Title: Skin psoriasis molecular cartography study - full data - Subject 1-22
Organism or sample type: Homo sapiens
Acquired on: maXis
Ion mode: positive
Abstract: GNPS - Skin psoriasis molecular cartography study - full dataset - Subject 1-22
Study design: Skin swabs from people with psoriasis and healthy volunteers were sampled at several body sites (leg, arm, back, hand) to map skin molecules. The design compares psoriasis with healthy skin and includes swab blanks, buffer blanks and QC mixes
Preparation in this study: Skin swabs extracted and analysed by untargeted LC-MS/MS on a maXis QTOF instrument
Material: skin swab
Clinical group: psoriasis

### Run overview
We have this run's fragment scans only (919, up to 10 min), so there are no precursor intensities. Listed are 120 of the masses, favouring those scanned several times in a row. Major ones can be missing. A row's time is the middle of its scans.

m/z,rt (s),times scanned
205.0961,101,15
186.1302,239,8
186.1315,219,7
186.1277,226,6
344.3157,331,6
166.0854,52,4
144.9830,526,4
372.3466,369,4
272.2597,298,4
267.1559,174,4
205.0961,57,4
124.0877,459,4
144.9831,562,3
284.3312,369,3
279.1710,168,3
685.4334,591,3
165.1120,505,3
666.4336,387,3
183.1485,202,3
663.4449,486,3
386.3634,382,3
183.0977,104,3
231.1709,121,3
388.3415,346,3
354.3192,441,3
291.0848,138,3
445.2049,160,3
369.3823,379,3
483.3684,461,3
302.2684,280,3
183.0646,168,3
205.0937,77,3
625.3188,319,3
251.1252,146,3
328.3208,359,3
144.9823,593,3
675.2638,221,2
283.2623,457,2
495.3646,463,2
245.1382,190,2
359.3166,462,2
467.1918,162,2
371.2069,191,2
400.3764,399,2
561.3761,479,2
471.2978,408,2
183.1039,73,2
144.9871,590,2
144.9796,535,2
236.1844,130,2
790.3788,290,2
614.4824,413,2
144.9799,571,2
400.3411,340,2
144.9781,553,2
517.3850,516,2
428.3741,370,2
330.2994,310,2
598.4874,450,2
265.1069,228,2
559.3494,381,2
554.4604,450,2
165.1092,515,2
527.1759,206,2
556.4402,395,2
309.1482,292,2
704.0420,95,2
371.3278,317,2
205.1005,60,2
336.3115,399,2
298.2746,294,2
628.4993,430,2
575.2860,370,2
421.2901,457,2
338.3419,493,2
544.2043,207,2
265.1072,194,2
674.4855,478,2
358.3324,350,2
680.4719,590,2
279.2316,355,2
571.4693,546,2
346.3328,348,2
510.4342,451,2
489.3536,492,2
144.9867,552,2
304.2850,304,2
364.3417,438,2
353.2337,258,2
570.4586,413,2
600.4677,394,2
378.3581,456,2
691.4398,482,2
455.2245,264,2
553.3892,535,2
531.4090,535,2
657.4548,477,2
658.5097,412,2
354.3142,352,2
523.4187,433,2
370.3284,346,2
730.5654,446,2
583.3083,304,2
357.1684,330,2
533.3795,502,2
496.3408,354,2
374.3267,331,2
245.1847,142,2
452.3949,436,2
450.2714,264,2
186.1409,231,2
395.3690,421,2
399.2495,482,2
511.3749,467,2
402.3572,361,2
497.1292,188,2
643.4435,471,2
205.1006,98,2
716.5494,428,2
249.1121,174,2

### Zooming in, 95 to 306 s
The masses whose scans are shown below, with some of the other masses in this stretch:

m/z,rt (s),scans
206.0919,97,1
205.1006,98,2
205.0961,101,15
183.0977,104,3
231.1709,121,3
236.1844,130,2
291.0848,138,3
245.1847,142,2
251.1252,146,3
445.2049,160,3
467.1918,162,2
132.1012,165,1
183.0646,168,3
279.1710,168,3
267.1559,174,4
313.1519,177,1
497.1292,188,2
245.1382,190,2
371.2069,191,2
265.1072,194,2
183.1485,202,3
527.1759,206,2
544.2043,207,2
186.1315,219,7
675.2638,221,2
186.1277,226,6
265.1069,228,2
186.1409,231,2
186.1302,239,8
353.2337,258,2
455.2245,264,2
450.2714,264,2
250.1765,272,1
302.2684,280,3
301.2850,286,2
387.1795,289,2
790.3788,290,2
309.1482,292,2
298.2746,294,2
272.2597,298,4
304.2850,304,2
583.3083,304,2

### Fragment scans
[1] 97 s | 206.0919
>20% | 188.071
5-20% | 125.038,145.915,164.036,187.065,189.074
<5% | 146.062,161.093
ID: Tentative composition C10H12N3O2+. This scan alone may not settle the call. Much of the strong signal is not assigned to this ion.

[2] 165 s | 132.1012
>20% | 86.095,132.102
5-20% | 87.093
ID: C6H14NO2+; most likely C6H13NO2 as [M+H]+. No structure assigned. Confidence 0.86. Class: Carboxylic acids and derivatives. This scan alone may not settle the call.
Peak assignments:
  m/z 86.095 C5H12N+ (loss of CH2O2)
  m/z 132.102 C6H14NO2+ precursor
Ranked candidates for C6H13NO2 [M+H]+:
  Leucine, CC(C)CC(N)C(=O)O: 0.11
  Isoleucine, CCC(C)C(N)C(=O)O: 0.05
  not listed: 0.84

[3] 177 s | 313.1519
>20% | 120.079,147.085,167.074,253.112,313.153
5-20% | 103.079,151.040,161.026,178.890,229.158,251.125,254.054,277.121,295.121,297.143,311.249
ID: Tentative composition C18H21N2O3+. This scan alone may not settle the call.

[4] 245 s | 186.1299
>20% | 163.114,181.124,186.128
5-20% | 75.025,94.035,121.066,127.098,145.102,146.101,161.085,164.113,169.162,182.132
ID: Low-mass fragments fit 145.102 C11H13+. No formula scored well. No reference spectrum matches.

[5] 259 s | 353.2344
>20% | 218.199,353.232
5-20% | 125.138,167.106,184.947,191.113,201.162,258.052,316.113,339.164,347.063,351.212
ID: Tentative composition C20H33O5+. This scan alone may not settle the call.

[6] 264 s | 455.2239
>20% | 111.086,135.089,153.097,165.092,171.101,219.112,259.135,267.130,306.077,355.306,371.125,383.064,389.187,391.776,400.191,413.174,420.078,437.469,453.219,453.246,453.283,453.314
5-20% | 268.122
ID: Tentative composition C21H36NaO9+. This ion alone may not settle the call.

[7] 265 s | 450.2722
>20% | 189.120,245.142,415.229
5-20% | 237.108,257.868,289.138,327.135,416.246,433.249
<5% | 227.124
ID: Composition C21H40NO9+; not identified further. Confidence 0.94. Class: Glycerolipids. This scan alone may not settle the call.
Peak assignments:
  m/z 245.142 C15H19NO2+•
  m/z 415.229 C21H35O8+ (loss of H2O + NH3)

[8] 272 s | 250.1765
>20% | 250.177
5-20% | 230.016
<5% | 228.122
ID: Tentative composition C13H25NNaO2+. This ion alone may not settle the call.

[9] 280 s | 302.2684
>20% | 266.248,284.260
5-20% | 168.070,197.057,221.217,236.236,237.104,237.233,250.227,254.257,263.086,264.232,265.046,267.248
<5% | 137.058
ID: Tentatively the lipid SPB 17:1;O3 (C17H35NO3, [M+H]+). Confidence 0.63.
Peak assignments:
  m/z 236.236 C16H30N+
  m/z 266.248 C17H32NO+ (loss of 2 H2O)
  m/z 284.260 C17H34NO2+ (loss of H2O)

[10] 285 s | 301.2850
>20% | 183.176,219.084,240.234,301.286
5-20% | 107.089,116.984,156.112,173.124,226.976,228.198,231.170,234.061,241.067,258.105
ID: Composition C17H37N2O2+; not identified further. This scan alone may not settle the call.

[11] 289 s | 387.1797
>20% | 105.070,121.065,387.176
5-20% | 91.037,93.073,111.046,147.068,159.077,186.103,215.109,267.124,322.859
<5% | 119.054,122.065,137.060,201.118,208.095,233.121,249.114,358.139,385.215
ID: Tentative composition C22H27O6+. Confidence 0.57.
Peak assignments:
  m/z 105.070 C8H9+
  m/z 121.065 C8H9O+
  m/z 137.060 C8H9O2+
  m/z 249.114 C14H17O4+
  m/z 267.124 C14H19O5+
  m/z 387.176 C22H27O6+ precursor
Ranked candidates for C22H26O6 [M+H]+:
  Cc1ccc(C2OC3COC(c4ccc(C)cc4)OC3C(C(O)CO)O2)cc1: 0.38
  Cc1ccc(C2OCC(C(O)C(O)C3COC(c4ccc(C)cc4)O3)O2)cc1: 0.04
  not listed: 0.58

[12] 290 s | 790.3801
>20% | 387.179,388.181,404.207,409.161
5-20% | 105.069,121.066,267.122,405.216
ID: Tentative composition C44H56NO12+. This ion alone may not settle the call. Confidence 0.70.
Peak assignments:
  m/z 105.069 C8H9+
  m/z 121.066 C8H9O+
  m/z 267.122 C14H19O5+
  m/z 387.179 C22H27O6+
  m/z 404.207 C22H30NO6+
  m/z 409.161 C31H21O+

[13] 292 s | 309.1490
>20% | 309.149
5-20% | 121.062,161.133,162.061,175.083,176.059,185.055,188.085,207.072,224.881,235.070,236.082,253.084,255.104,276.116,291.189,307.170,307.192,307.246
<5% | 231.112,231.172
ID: Composition C20H21O3+; not identified further. This scan alone may not settle the call.

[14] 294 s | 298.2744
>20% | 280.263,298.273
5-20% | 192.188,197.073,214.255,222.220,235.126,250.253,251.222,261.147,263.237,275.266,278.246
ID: Tentatively the lipid SPB 18:2;O2 (C18H35NO2, [M+H]+). Confidence 0.60.
Peak assignments:
  m/z 222.220 C15H28N+ (loss of C3H8O2)
  m/z 250.253 C17H32N+ (loss of CH4O2)
  m/z 263.237 C18H31O+ (loss of H2O + NH3)
  m/z 280.263 C18H34NO+ (loss of H2O)
  m/z 298.273 C18H36NO2+ precursor

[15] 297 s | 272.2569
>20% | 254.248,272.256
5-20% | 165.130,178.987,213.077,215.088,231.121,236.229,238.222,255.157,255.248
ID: Tentative composition C16H34NO2+.

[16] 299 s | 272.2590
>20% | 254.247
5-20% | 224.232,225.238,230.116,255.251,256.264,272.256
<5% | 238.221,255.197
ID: Composition C16H34NO2+; not identified further. This scan alone may not settle the call. Confidence 0.95.
Peak assignments:
  m/z 254.247 C16H32NO+ (loss of H2O)
  m/z 272.256 C16H34NO2+ precursor
Ranked candidates for C16H33NO2 [M+H]+:
  3-dehydrohexadecasphinganine, CCCCCCCCCCCCCC(=O)C(N)CO: 0.18
  N-decyl-5-hydroxyhexanamide, CCCCCCCCCCNC(=O)CCCC(C)O: 0.08
  not listed: 0.74

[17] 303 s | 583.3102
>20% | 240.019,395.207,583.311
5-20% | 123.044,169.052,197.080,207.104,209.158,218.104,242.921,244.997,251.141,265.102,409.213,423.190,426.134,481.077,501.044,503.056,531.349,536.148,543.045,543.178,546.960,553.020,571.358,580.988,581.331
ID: Composition C28H48NaO11+; not identified further. This ion alone may not settle the call.

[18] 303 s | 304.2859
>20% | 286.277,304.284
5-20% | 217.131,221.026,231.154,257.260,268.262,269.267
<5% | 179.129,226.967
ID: Tentative composition C17H38NO3+.

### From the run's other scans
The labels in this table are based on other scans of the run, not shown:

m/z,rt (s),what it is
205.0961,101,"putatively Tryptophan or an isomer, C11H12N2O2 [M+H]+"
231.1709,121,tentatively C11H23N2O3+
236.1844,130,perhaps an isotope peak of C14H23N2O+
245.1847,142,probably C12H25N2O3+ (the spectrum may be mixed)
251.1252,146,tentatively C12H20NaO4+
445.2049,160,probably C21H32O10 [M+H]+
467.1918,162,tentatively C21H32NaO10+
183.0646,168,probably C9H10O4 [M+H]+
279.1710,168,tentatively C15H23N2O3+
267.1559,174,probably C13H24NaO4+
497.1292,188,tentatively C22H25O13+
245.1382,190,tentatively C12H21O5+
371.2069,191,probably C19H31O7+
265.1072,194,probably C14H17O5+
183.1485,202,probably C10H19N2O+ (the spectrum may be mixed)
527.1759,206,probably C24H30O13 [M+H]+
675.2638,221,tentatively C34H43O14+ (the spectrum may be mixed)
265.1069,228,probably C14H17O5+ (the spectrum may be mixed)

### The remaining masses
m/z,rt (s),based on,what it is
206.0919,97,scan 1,tentatively C10H12N3O2+ (the spectrum may be mixed)
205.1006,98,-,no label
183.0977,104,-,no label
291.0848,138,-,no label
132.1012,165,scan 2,probably C6H13NO2 [M+H]+
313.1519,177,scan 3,tentatively C18H21N2O3+
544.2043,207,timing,probably [M+NH4]+ of the molecule that gives 527.1759 (C24H30O13)
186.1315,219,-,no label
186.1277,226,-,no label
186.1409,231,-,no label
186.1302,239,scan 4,no label
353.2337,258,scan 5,tentatively C20H33O5+
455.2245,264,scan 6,tentatively C21H36NaO9+
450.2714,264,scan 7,probably C21H40NO9+
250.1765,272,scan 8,tentatively C13H25NNaO2+
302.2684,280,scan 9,"tentatively SPB 17:1;O3, C17H35NO3 [M+H]+"
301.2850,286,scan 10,probably C17H37N2O2+
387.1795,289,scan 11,tentatively C22H27O6+
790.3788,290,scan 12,tentatively C44H56NO12+
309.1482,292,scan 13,probably C20H21O3+
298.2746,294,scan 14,"tentatively SPB 18:2;O2, C18H35NO2 [M+H]+"
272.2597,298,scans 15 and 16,tentatively C16H34NO2+
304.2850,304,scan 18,tentatively C17H38NO3+
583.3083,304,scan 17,probably C28H48NaO11+

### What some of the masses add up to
- At 206 s, 2 masses probably come from one molecule, C24H30O13: 527.1759 [M+H]+ and 544.2043 [M+NH4]+.